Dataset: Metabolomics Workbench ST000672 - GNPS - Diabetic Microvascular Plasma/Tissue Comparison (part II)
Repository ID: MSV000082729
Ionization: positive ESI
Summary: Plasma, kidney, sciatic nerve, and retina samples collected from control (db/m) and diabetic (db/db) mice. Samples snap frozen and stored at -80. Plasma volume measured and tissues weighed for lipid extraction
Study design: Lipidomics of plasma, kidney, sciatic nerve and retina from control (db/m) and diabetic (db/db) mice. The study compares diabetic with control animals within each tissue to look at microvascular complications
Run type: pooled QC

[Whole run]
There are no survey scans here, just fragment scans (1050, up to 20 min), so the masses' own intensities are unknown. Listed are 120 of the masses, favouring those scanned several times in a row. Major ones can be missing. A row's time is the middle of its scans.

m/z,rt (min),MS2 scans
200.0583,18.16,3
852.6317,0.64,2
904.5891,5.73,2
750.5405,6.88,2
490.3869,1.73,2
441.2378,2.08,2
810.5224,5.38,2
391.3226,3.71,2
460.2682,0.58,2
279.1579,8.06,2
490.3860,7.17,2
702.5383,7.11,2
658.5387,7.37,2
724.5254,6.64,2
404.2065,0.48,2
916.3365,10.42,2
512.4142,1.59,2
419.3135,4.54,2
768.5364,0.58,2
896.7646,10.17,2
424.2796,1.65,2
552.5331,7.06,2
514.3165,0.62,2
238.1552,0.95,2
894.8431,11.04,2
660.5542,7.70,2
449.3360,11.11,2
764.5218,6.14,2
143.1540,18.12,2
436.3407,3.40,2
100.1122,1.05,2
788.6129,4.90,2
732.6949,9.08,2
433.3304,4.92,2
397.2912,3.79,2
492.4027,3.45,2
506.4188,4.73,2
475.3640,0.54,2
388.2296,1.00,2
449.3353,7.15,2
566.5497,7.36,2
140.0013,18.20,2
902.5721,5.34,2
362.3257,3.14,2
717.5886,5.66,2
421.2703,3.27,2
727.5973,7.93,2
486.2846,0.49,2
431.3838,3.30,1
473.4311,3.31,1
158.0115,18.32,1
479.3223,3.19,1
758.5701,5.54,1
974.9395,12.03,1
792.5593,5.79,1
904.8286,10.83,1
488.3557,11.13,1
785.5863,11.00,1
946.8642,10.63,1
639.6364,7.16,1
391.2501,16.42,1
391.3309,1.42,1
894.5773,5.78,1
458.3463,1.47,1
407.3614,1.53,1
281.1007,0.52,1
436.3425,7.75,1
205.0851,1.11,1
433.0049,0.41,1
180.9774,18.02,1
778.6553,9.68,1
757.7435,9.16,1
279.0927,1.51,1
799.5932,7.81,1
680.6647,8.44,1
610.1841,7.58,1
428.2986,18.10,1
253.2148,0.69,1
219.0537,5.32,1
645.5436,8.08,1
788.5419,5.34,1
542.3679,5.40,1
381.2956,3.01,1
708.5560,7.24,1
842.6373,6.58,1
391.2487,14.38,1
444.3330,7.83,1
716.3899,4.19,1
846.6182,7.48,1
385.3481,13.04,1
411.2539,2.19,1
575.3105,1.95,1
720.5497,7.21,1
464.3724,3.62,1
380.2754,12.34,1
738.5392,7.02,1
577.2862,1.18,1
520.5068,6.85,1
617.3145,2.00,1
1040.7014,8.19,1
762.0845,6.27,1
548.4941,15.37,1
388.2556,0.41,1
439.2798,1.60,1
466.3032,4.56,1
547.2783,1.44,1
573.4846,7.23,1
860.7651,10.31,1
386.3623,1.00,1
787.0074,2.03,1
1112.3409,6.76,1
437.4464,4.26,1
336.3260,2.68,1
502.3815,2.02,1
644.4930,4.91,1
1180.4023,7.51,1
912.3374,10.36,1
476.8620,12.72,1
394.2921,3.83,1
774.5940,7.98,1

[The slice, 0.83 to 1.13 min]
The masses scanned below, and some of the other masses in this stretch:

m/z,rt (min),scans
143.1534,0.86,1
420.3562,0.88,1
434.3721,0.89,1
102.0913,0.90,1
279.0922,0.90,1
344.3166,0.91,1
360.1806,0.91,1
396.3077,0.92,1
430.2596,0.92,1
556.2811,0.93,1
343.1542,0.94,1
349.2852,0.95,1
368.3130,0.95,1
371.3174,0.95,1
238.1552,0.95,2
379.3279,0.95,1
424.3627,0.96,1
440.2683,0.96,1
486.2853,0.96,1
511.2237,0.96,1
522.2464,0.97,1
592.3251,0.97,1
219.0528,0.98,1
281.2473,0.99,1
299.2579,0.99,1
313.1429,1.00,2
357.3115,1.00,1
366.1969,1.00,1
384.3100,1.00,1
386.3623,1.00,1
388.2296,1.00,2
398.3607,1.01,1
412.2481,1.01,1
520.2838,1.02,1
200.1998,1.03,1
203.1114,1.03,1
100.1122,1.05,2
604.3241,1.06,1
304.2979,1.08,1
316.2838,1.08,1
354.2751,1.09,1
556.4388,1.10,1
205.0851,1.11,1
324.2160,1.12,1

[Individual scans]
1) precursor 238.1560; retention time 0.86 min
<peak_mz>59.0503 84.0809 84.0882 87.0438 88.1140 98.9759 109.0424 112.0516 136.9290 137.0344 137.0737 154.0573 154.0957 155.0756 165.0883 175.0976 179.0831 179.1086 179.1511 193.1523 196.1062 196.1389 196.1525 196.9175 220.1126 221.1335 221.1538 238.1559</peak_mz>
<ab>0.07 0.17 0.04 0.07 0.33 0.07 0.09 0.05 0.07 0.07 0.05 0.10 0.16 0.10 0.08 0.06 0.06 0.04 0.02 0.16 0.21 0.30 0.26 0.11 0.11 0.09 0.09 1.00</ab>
Precursor loses C3H9N to 179.0831. By mass alone: 87.0438 C4H7O2+, 84.0809 C5H10N+, 59.0503 C3H7O+. Commonly read as 84.0809 (lysine or pipecolate immonium), though other structures fit.

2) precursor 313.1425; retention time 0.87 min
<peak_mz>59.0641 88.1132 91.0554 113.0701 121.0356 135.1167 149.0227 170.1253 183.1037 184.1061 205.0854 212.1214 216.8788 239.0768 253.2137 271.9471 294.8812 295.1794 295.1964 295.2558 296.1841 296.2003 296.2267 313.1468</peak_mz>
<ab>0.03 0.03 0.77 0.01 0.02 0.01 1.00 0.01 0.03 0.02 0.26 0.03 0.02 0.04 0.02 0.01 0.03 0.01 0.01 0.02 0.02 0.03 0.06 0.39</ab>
Likely Benzyl butyl phthalate, CCCCOC(=O)c1ccccc1C(=O)OCc1ccccc1 or a close isomer (C19H20O4, [M+H]+). Class: Benzene and substituted derivatives.
Annotated peaks: 313.1468 = C19H21O4+ precursor; 205.0854 = C12H13O3+; 149.0227 = C8H5O3+; 91.0554 = C7H7+
Possible structures for C19H20O4 [M+H]+ (probability): Benzyl butyl phthalate, CCCCOC(=O)c1ccccc1C(=O)OCc1ccccc1 (0.44); something else (0.56)

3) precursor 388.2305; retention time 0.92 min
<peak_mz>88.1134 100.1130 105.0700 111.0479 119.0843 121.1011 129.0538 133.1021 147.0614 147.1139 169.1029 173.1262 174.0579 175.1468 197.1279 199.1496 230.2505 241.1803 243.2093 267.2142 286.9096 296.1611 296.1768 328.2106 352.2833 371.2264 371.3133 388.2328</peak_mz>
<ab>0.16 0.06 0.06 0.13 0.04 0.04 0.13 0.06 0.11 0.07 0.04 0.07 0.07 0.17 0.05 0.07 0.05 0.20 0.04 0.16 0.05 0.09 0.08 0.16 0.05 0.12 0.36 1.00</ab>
Precursor loses C2H4O2 to 328.2106. By mass alone: 133.1021 C10H13+, 121.1011 C9H13+, 105.0700 C8H9+, 100.1130 C6H14N+, 88.1134 C5H14N+.

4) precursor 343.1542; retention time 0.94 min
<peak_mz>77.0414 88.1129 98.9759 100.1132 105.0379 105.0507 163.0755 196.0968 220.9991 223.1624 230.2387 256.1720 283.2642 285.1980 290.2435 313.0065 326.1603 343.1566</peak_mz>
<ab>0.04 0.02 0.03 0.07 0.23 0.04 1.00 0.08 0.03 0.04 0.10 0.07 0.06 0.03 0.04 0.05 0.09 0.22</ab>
Likely Di(propylene glycol) dibenzoate, CC(COCC(C)OC(=O)c1ccccc1)OC(=O)c1ccccc1 or a close isomer (C20H22O5, [M+H]+). This scan alone may not settle the call.
Annotated peaks: 343.1566 = C20H23O5+ precursor; 163.0755 = C10H11O2+
Possible structures for C20H22O5 [M+H]+ (probability): Di(propylene glycol) dibenzoate, CC(COCC(C)OC(=O)c1ccccc1)OC(=O)c1ccccc1 (0.47); 3-(3-benzoyloxypropoxy)propyl benzoate, O=C(OCCCOCCCOC(=O)c1ccccc1)c1ccccc1 (0.07); 2-(2-benzoyloxypropoxy)propyl benzoate, CC(COC(=O)c1ccccc1)OCC(C)OC(=O)c1ccccc1 (0.07); something else (0.39)

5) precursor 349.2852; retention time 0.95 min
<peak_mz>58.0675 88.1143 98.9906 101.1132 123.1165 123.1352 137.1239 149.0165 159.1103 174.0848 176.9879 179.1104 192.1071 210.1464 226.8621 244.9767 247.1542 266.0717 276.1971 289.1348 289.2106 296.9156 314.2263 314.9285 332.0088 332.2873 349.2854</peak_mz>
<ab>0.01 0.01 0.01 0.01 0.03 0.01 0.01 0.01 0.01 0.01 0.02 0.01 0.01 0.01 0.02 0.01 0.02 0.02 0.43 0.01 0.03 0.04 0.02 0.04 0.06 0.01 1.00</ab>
C21H37N2O2+; most likely C21H36N2O2 as [M+H]+. No structure assigned. This scan alone may not settle the call.
Annotated peaks: 349.2854 = C21H37N2O2+ precursor; 276.1971 = C17H26NO2+; 123.1165 = C9H15+

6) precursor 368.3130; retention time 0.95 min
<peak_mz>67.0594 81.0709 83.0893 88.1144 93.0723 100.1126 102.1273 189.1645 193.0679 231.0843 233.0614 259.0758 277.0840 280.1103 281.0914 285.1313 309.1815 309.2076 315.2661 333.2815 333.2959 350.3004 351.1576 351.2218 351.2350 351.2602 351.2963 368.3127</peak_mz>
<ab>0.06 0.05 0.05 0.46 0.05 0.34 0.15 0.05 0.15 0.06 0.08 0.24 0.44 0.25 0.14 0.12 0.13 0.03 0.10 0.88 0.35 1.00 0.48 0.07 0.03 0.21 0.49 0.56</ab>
By mass alone: 102.1273 C6H16N+, 100.1126 C6H14N+.

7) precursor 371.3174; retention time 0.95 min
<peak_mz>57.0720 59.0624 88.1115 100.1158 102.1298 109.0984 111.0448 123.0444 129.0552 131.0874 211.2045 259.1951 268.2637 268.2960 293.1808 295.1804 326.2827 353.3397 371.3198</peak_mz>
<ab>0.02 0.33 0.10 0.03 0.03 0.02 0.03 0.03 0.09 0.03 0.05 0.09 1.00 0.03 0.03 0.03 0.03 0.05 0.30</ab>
Best ion formula, uncertain: C22H43O4+. The call may need more than this one scan. Some main peaks are unassigned, so the spectrum may be mixed.

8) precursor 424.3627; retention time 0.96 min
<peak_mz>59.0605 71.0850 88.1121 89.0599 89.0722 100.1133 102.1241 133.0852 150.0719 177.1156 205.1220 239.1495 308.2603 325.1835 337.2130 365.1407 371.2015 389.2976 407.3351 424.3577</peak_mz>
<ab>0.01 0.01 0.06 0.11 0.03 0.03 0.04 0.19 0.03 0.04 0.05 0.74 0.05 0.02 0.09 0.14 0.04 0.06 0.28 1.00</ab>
By mass alone: 89.0599 C4H9O2+, 88.1121 C5H14N+. Commonly read as 89.0599 (polyethylene glycol unit), though other structures fit. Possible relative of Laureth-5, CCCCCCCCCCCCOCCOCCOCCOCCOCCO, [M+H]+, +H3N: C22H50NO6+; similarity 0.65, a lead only.

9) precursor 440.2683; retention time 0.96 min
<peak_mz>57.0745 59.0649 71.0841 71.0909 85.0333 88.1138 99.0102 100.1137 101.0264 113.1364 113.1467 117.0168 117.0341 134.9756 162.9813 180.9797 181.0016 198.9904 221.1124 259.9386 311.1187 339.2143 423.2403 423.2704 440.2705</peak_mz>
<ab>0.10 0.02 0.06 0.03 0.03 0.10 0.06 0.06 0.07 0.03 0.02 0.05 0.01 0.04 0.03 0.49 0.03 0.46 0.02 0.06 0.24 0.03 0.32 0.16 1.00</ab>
Likely Docusate, CCCCC(CC)COC(=O)CC(C(=O)OCC(CC)CCCC)S(=O)(=O)O (C20H38O7S, [M+NH4]+). Class: Fatty Acyls.
Annotated peaks: 440.2705 = C20H42NO7S+ precursor; 423.2403 = C20H39O7S+; 339.2143 = C19H31O5+; 198.9904 = C4H7O7S+; 180.9797 = C4H5O6S+; 134.9756 = C3H3O4S+
Possible structures for C20H38O7S [M+NH4]+ (probability): Docusate, CCCCC(CC)COC(=O)CC(C(=O)OCC(CC)CCCC)S(=O)(=O)O (0.75); 1,4-dioctoxy-1,4-dioxobutane-2-sulfonic acid, CCCCCCCCOC(=O)CC(C(=O)OCCCCCCCC)S(=O)(=O)O (0.04); something else (0.21)

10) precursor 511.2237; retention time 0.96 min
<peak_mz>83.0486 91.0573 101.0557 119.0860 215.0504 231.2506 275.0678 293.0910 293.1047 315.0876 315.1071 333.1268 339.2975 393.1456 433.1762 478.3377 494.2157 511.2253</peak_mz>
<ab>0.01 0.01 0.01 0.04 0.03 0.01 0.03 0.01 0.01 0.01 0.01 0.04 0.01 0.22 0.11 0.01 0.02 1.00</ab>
Precursor loses C6H6 to 433.1762. By mass alone: 119.0860 C9H11+.

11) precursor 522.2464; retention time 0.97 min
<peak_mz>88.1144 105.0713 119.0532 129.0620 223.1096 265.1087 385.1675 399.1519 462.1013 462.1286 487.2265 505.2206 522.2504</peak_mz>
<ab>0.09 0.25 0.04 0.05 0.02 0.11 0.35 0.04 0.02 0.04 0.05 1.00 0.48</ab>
Precursor loses NH3 to 505.2206.

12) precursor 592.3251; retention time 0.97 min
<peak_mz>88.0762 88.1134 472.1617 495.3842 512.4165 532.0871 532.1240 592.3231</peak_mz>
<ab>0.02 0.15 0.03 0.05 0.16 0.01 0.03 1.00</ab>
By mass alone: 88.1134 C5H14N+, 88.0762 C4H10NO+.

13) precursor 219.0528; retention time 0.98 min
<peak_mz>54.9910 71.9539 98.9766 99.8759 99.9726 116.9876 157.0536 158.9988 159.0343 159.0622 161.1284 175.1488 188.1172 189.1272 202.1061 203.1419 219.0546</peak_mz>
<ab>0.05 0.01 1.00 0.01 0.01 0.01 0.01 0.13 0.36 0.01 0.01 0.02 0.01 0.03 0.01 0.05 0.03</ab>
Likely metal adduct ion.

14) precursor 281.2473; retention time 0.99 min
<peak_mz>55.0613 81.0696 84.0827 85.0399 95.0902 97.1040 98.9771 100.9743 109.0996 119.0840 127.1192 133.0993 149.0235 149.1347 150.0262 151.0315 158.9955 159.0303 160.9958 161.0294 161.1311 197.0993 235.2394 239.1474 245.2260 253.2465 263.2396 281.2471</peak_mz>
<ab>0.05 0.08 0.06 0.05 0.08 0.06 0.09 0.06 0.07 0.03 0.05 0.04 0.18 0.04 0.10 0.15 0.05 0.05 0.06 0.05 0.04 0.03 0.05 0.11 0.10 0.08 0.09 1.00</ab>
Precursor loses 2 H2O to 245.2260. By mass alone: 81.0696 C6H9+.

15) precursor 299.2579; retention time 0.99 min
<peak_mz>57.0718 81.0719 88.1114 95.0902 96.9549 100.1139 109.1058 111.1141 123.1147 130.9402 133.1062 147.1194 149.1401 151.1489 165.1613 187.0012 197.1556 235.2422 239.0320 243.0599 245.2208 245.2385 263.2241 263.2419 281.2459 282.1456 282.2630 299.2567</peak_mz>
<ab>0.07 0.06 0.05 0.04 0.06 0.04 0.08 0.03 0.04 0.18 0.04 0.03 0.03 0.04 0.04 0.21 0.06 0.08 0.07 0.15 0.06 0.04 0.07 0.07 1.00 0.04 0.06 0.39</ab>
C18H35O3+; most likely C18H34O3 as [M+H]+. No structure assigned. This scan alone may not settle the call.
Annotated peaks: 299.2567 = C18H35O3+ precursor; 281.2459 = C18H33O2+; 235.2422 = C17H31+; 151.1489 = C11H19+
Possible structures for C18H34O3 [M+H]+ (probability): 10-Oxooctadecanoic acid, CCCCCCCCC(=O)CCCCCCCCC(=O)O (0.12); 12-Oxooctadecanoic acid, CCCCCCC(=O)CCCCCCCCCCC(=O)O (0.06); 4-Oxooctadecanoic acid, CCCCCCCCCCCCCCC(=O)CCC(=O)O (0.03); something else (0.79)

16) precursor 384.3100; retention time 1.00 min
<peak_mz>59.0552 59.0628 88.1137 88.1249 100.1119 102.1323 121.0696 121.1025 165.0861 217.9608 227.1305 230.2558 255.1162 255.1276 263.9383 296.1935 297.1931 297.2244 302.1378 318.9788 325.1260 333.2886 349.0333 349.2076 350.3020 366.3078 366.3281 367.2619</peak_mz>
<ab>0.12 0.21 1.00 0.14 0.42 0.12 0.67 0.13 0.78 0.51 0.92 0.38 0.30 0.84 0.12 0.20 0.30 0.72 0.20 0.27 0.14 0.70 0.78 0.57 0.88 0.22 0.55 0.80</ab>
Best ion formula, uncertain: C22H42NO4+.

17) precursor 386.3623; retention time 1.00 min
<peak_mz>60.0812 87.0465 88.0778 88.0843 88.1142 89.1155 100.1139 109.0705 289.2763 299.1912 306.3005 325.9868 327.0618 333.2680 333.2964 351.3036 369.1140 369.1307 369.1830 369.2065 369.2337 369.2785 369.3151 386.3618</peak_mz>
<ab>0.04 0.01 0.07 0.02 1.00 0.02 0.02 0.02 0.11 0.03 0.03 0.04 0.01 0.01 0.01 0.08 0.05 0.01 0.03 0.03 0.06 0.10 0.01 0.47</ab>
Best ion formula, uncertain: C23H48NO3+. This scan alone may not settle the call.

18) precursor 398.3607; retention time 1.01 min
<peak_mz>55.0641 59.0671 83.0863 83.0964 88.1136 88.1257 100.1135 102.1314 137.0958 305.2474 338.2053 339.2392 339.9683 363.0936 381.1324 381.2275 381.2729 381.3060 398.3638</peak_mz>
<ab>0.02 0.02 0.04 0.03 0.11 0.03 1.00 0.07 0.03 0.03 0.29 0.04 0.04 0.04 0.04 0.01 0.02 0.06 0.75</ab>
Best ion formula, uncertain: C24H48NO3+. This scan alone may not settle the call.

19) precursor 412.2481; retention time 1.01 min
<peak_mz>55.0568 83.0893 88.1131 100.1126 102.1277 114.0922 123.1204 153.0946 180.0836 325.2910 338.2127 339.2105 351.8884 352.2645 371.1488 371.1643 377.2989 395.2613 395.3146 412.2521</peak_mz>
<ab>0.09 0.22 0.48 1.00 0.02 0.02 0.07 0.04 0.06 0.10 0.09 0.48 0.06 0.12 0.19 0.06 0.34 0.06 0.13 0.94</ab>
By mass alone: 100.1126 C6H14N+, 88.1131 C5H14N+.

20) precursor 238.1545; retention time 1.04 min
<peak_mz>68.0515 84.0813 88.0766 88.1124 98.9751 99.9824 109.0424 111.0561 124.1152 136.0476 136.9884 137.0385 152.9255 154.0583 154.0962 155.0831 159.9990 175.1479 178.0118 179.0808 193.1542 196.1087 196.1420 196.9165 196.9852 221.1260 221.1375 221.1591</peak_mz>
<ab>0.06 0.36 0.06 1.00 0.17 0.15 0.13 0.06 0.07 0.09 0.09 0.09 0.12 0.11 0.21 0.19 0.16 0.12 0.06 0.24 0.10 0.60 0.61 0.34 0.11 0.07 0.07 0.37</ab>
Precursor loses C3H6 to 196.1087, C3H9N to 179.0808. By mass alone: 111.0561 C5H7N2O+, 88.1124 C5H14N+, 88.0766 C4H10NO+, 84.0813 C5H10N+. Commonly read as 84.0813 (lysine or pipecolate immonium), though other structures fit.

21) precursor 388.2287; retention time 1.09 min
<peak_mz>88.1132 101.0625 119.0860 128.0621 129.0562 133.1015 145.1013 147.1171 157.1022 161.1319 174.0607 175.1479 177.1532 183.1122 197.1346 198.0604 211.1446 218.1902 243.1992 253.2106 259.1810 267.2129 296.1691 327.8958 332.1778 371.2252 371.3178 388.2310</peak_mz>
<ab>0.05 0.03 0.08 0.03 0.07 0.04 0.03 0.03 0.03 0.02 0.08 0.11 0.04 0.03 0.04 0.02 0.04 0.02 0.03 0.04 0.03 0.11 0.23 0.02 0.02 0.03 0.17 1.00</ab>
By mass alone: 157.1022 C12H13+, 147.1171 C11H15+, 145.1013 C11H13+, 133.1015 C10H13+, 119.0860 C9H11+, 88.1132 C5H14N+.

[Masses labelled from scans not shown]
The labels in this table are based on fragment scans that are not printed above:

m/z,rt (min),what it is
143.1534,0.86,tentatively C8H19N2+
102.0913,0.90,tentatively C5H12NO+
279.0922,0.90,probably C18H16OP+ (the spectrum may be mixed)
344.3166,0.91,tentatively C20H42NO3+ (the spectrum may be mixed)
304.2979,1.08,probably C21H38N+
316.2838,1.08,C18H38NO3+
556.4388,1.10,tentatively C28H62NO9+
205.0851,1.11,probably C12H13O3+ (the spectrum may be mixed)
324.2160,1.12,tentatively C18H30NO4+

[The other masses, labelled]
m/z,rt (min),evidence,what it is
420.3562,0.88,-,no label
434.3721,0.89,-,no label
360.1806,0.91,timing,"probably [M+NH4]+ of the molecule that gives 343.1542 (likely Di(propylene glycol) dibenzoate or an isomer), usually a lab contaminant"
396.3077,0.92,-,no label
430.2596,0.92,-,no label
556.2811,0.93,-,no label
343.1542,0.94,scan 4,"likely Di(propylene glycol) dibenzoate or an isomer, C20H22O5 [M+H]+, usually a lab contaminant"
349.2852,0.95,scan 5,probably C21H36N2O2 [M+H]+
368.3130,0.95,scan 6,no label
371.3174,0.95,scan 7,tentatively C22H43O4+ (the spectrum may be mixed)
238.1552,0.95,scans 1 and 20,no label
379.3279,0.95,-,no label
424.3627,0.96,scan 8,no label
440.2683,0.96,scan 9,"likely Docusate, C20H38O7S [M+NH4]+, usually a lab contaminant"
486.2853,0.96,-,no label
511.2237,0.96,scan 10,no label
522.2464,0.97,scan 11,no label
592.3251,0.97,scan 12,no label
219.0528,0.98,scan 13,probably a metal adduct ion
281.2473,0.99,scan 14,no label
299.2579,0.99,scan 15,probably C18H34O3 [M+H]+
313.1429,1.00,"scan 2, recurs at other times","likely Benzyl butyl phthalate or an isomer, C19H20O4 [M+H]+, usually a lab contaminant (perhaps background, or a peak's tail)"
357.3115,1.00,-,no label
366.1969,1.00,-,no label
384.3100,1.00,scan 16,tentatively C22H42NO4+
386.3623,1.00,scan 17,tentatively C23H48NO3+
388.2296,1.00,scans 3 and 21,no label
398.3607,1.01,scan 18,tentatively C24H48NO3+
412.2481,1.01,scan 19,no label
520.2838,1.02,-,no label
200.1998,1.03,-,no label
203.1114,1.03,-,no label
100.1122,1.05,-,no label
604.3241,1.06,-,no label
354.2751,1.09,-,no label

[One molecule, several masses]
- At 0.94 min, 2 masses probably come from one molecule, likely Di(propylene glycol) dibenzoate or an isomer (C20H22O5), usually a lab contaminant: 343.1542 [M+H]+ and 360.1806 [M+NH4]+.